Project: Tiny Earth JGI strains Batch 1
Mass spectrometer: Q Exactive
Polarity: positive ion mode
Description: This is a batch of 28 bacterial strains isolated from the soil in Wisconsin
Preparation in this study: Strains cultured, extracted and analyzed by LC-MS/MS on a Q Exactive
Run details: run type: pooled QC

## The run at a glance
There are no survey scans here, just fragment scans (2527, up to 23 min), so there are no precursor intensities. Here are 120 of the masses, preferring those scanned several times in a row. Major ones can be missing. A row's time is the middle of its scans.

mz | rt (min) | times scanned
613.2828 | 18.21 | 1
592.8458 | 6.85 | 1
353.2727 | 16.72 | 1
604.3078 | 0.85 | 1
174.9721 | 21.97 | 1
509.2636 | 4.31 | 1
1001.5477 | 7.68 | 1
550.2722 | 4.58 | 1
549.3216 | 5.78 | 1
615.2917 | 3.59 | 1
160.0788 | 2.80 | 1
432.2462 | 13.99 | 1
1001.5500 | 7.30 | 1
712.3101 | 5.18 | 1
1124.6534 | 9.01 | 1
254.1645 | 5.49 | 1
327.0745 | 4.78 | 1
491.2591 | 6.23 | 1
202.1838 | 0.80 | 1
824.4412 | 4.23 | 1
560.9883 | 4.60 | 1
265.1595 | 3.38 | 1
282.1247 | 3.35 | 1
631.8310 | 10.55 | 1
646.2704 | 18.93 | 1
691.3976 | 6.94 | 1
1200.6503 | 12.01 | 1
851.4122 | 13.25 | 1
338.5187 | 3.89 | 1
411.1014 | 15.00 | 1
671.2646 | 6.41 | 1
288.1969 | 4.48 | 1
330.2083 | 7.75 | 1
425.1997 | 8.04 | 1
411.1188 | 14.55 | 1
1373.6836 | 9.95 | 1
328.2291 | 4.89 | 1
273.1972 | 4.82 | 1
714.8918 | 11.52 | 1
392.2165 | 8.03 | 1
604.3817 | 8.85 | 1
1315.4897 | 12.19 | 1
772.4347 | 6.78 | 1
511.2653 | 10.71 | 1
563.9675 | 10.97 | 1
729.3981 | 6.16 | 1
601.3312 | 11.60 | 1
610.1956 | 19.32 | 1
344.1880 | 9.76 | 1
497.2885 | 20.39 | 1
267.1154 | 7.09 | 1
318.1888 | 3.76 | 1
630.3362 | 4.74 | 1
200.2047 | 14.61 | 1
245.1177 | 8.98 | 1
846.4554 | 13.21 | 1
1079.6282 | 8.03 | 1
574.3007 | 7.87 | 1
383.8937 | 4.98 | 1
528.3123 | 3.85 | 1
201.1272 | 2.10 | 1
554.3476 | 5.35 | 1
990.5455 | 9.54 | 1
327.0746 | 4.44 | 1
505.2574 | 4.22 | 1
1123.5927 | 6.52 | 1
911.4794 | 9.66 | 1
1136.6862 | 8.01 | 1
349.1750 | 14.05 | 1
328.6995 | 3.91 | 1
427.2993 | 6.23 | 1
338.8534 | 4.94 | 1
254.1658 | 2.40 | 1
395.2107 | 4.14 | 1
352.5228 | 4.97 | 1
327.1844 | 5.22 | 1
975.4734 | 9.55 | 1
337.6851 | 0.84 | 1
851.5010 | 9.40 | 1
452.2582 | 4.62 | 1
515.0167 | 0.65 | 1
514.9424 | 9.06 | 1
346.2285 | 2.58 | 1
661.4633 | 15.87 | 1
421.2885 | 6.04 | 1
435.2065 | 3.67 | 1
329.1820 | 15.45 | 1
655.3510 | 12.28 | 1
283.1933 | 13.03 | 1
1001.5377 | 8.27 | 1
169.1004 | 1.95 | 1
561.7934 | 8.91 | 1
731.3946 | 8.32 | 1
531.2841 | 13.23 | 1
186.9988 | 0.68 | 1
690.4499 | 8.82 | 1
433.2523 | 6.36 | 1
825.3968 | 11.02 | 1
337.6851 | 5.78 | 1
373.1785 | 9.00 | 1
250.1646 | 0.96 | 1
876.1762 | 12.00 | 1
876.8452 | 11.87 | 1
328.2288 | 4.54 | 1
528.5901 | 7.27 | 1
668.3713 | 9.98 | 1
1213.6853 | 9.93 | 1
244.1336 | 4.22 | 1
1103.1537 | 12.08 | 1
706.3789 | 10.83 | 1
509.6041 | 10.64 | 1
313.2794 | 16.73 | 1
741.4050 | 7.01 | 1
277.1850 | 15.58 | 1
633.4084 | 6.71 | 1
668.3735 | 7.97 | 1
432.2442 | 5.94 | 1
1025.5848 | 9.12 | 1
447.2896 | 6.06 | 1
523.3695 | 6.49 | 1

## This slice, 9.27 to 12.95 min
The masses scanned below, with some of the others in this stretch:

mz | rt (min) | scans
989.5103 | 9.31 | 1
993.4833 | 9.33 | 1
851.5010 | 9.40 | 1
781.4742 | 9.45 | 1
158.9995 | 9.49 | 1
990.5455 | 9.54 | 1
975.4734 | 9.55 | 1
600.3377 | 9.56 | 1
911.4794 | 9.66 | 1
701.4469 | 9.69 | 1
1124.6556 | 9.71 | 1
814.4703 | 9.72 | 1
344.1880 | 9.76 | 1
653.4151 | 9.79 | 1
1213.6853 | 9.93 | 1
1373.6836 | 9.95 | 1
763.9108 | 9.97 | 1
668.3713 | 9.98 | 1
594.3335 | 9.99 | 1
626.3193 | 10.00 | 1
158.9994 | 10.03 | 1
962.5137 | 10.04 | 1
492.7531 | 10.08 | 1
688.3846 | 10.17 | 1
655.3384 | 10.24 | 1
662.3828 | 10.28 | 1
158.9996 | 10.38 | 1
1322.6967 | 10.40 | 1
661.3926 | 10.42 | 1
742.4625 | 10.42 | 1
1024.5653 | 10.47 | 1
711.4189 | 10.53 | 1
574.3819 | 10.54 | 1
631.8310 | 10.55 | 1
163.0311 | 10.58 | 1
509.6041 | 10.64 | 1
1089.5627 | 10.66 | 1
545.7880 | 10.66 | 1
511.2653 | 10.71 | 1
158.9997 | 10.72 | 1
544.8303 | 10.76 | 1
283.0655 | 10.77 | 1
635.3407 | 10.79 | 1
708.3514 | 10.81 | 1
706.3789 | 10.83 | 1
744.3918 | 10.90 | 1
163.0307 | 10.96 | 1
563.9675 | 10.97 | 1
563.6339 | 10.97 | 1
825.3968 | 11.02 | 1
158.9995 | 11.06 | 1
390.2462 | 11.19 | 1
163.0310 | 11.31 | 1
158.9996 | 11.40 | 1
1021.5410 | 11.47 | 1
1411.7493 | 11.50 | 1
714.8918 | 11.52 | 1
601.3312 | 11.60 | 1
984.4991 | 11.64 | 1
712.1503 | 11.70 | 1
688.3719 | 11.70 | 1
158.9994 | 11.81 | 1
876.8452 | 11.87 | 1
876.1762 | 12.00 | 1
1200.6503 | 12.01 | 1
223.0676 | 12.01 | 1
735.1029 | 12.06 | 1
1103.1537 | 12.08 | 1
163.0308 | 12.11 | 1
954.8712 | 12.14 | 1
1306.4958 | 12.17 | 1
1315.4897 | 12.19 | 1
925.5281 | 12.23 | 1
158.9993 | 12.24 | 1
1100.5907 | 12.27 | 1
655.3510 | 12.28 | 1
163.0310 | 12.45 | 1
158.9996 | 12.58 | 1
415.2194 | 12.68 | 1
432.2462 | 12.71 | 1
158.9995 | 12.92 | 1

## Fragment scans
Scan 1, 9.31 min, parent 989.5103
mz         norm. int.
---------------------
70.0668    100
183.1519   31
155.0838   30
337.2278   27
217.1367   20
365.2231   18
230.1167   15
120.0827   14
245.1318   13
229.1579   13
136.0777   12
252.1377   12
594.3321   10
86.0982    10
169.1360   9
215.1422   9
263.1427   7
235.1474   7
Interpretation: Ion formula probably C48H66N14NaO8+. Another ion of the same compound would help confirm this.

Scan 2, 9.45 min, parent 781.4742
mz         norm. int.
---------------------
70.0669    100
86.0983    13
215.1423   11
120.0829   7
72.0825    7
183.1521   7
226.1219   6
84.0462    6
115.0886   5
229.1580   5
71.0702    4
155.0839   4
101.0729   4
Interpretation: Ion formula probably C37H63N8O10+. The selected precursor is its M+2 isotope peak.

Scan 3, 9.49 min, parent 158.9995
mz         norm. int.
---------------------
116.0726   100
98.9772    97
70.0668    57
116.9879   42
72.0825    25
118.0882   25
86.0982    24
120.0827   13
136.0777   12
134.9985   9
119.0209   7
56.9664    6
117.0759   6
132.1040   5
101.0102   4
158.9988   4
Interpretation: Losses from the precursor: C2H2O to 116.9879, C2H4O2 to 98.9772.

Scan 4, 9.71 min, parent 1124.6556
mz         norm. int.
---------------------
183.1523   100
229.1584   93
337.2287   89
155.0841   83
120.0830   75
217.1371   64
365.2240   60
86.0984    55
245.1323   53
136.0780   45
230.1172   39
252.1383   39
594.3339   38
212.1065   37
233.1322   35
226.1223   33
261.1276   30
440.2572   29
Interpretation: Ion formula probably C52H90N11O16+. Another ion of the same compound would help confirm this.

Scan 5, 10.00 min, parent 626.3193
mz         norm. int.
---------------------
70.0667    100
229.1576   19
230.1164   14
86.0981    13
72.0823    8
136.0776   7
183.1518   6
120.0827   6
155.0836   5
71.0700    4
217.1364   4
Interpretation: The ion is C30H45N5NaO8+. Another ion of the same compound would help confirm this. Much of the strong signal is not assigned to this ion.

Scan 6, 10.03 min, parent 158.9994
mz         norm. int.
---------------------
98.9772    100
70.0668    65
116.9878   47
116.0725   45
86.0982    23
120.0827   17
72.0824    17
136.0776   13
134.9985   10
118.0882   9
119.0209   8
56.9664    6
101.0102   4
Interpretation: Losses from the precursor: C2H2O to 116.9878, C2H4O2 to 98.9772.

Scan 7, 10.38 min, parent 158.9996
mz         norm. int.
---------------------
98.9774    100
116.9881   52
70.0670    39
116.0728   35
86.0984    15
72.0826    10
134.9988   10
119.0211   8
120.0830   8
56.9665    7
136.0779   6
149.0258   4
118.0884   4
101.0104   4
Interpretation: Losses from the precursor: C2H2O to 116.9881, C2H4O2 to 98.9774.

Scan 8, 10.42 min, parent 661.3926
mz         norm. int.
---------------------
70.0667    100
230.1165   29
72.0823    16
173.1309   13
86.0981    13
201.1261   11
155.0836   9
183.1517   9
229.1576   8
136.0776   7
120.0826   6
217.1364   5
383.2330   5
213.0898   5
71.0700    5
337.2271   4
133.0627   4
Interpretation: Ion formula probably C33H53N6O8+. This spectrum alone may not be enough to confirm it. Much of the strong signal is not assigned to this ion.

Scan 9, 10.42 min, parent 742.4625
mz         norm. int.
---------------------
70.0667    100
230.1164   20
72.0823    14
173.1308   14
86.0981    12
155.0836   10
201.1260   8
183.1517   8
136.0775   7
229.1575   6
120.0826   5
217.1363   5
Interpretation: Ion formula probably C37H60N9O7+. Another ion of the same compound would help confirm this. Much of the strong signal is not assigned to this ion.

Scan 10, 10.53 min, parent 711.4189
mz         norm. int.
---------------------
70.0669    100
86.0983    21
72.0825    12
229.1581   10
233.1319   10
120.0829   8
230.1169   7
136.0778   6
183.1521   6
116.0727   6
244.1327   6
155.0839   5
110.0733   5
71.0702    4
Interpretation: The ion is C34H56N8NaO7+. Another ion of the same compound would help confirm this. Much of the strong signal is not assigned to this ion.

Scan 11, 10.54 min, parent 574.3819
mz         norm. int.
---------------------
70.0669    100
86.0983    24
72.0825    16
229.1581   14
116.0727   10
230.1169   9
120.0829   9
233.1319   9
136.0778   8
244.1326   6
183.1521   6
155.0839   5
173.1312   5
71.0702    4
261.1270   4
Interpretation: Ion formula probably C26H56NO12+. This spectrum alone may not be enough to confirm it. Much of the strong signal is not assigned to this ion.

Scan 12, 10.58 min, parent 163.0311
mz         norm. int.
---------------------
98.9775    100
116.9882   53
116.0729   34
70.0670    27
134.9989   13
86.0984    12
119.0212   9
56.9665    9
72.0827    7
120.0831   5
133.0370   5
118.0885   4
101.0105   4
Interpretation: Losses from the precursor: C2H4 to 134.9989, C2H6O to 116.9882.

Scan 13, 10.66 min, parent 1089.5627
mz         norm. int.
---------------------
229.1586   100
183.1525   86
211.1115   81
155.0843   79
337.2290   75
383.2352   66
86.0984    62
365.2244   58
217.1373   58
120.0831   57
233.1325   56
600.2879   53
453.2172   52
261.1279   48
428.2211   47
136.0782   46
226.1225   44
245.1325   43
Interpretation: Ion formula probably C52H78N10NaO14+. Another ion of the same compound would help confirm this. Estimated probability 0.76.
Peak assignments: m/z 337.2290 C22H29N2O+; m/z 211.1115 C13H13N3+•

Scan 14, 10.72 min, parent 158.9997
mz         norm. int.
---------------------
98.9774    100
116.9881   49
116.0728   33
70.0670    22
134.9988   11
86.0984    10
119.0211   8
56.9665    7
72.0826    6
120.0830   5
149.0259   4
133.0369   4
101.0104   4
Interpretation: Losses from the precursor: C2H2O to 116.9881, C2H4O2 to 98.9774.

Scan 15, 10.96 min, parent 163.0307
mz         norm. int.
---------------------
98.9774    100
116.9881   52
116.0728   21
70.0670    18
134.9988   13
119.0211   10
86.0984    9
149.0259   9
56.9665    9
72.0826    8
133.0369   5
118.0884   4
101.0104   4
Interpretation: Losses from the precursor: C2H4 to 134.9988, C2H6O to 116.9881.

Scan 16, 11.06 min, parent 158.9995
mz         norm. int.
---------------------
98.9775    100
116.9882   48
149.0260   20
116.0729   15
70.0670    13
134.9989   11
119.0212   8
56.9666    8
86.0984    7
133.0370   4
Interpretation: Losses from the precursor: C2H2O to 116.9882, C2H4O2 to 98.9775.

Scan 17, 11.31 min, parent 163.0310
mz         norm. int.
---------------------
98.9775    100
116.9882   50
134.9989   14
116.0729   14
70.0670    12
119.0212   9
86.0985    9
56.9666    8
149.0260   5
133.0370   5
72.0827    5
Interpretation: Losses from the precursor: C2H4 to 134.9989, C2H6O to 116.9882.

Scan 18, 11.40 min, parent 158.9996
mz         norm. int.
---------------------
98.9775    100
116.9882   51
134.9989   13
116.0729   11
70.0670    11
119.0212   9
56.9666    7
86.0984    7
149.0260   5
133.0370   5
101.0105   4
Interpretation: Losses from the precursor: C2H2O to 116.9882, C2H4O2 to 98.9775.

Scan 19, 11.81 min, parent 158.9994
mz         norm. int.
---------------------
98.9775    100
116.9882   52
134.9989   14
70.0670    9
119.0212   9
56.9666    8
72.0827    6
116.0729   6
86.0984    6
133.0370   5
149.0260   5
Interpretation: Losses from the precursor: C2H2O to 116.9882, C2H4O2 to 98.9775.

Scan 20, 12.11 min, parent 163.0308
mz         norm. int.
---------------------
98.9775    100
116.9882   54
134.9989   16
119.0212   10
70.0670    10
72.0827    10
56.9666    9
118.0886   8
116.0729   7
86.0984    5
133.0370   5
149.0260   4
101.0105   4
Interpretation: Losses from the precursor: C2H4 to 134.9989, C2H6O to 116.9882.

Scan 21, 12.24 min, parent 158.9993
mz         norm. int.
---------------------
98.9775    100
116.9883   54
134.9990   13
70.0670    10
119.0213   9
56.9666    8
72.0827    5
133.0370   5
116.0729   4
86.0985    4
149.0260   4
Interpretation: Losses from the precursor: C2H2O to 116.9883, C2H4O2 to 98.9775.

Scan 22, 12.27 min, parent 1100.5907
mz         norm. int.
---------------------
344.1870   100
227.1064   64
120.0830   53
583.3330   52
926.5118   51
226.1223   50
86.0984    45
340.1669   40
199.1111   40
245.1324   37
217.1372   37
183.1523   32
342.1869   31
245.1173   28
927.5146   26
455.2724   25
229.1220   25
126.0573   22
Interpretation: Ion formula probably C54H78N13O12+. Estimated probability 0.58.
Peak assignments: m/z 926.5118 C44H68N11O11+; m/z 344.1870 C20H26NO4+; m/z 342.1869 C24H24NO+; m/z 340.1669 C19H22N3O3+; m/z 245.1173 C15H17O3+; m/z 229.1220 C13H15N3O+•; m/z 227.1064 C13H13N3O+•; m/z 226.1223 C13H14N4+•; m/z 199.1111 C12H13N3+•
Structure candidates for C54H77N13O12 [M+H]+, most likely first: CC(C)CC(NC(=O)C(Cc1ccccc1)NC(=O)CNC(=O)CNC(=O)C(N)Cc1ccc(O)cc1)C(=O)NC(CCCNC(=N)N)C(=O)NC(CCCCN)C(=O)NC(Cc1ccc(O)cc1)C(=O)N1CCCC1C(=O)O, p=0.38; other, p=0.62

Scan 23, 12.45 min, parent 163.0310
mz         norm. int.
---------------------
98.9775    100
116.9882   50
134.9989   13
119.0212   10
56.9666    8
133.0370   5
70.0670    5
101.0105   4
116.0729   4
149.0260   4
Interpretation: Losses from the precursor: C2H4 to 134.9989, C2H6O to 116.9882.

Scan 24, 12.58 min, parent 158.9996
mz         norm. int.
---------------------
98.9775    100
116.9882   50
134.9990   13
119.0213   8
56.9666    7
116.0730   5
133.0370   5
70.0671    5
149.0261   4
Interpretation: Losses from the precursor: C2H2O to 116.9882, C2H4O2 to 98.9775.

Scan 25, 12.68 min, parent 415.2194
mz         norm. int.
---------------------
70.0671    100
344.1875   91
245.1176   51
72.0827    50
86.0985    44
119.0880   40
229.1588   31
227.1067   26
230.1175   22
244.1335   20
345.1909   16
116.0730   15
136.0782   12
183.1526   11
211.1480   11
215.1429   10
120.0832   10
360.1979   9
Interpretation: Ion formula probably C18H31N4O7+. This spectrum alone may not be enough to confirm it. Much of the strong signal is not assigned to this ion.

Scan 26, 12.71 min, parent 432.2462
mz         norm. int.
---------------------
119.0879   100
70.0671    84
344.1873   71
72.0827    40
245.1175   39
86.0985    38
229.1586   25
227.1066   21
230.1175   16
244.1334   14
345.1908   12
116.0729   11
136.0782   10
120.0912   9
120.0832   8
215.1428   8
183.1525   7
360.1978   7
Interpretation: Ion formula probably C18H34N5O7+. This spectrum alone may not be enough to confirm it. Much of the strong signal is not assigned to this ion.

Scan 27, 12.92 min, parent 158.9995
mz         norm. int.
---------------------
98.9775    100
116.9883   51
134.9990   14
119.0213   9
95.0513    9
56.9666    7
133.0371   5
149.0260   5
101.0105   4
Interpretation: Losses from the precursor: C2H2O to 116.9883, C2H4O2 to 98.9775.

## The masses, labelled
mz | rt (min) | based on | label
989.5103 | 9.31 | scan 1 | tentatively C48H66N14NaO8+
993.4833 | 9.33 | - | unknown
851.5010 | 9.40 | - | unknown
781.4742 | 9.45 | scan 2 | perhaps an isotope peak of C37H63N8O10+
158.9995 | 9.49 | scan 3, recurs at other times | unknown (perhaps background, or a peak's tail)
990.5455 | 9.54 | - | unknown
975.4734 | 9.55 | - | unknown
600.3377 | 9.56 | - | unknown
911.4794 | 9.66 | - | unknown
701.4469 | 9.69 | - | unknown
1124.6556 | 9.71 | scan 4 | tentatively C52H90N11O16+
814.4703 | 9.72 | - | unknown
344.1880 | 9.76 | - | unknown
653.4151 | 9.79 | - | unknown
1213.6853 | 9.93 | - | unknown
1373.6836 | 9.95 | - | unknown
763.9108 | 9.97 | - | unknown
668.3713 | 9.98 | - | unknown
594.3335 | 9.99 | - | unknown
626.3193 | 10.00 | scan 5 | probably C30H45N5NaO8+ (the spectrum may be mixed)
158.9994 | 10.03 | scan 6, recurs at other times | unknown (perhaps background, or a peak's tail)
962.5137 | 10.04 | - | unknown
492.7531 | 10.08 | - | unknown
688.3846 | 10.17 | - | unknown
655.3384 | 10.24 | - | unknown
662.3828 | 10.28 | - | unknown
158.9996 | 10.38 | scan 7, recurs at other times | unknown (perhaps background, or a peak's tail)
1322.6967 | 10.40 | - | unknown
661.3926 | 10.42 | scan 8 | tentatively C33H53N6O8+ (the spectrum may be mixed)
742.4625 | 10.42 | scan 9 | tentatively C37H60N9O7+ (the spectrum may be mixed)
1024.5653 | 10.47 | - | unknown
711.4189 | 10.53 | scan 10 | probably C34H56N8NaO7+ (the spectrum may be mixed)
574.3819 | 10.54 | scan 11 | tentatively C26H56NO12+ (the spectrum may be mixed)
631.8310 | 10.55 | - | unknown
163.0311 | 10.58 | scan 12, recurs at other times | unknown (perhaps background, or a peak's tail)
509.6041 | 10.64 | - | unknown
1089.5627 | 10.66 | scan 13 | tentatively C52H78N10NaO14+
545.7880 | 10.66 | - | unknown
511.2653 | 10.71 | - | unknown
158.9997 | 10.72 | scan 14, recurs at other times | unknown (perhaps background, or a peak's tail)
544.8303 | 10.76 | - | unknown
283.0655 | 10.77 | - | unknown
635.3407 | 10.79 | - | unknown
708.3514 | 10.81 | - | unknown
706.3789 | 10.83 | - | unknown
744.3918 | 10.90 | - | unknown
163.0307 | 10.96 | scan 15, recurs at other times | unknown (perhaps background, or a peak's tail)
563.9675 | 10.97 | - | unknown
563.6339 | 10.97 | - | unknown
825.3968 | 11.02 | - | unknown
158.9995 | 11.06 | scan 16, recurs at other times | unknown (perhaps background, or a peak's tail)
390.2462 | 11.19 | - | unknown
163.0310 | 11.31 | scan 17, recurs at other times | unknown (perhaps background, or a peak's tail)
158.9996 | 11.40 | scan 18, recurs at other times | unknown (perhaps background, or a peak's tail)
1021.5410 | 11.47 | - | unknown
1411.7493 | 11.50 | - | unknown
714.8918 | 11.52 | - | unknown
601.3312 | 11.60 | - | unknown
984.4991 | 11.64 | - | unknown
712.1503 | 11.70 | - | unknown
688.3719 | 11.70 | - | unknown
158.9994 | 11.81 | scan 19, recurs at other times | unknown (perhaps background, or a peak's tail)
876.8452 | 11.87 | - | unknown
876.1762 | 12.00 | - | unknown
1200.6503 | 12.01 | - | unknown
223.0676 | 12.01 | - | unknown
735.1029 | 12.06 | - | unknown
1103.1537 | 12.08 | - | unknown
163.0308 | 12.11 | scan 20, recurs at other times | unknown (perhaps background, or a peak's tail)
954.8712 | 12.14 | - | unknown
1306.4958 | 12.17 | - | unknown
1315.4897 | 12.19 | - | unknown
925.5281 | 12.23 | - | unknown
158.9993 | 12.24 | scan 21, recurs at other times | unknown (perhaps background, or a peak's tail)
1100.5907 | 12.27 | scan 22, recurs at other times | tentatively C54H78N13O12+ (perhaps background, or a peak's tail)
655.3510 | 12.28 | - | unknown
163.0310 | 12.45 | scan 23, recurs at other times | unknown (perhaps background, or a peak's tail)
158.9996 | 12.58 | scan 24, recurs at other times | unknown (perhaps background, or a peak's tail)
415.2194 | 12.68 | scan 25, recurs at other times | tentatively C18H31N4O7+ (the spectrum may be mixed) (perhaps background, or a peak's tail)
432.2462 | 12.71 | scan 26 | tentatively C18H34N5O7+ (the spectrum may be mixed)
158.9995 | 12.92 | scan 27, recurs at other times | unknown (perhaps background, or a peak's tail)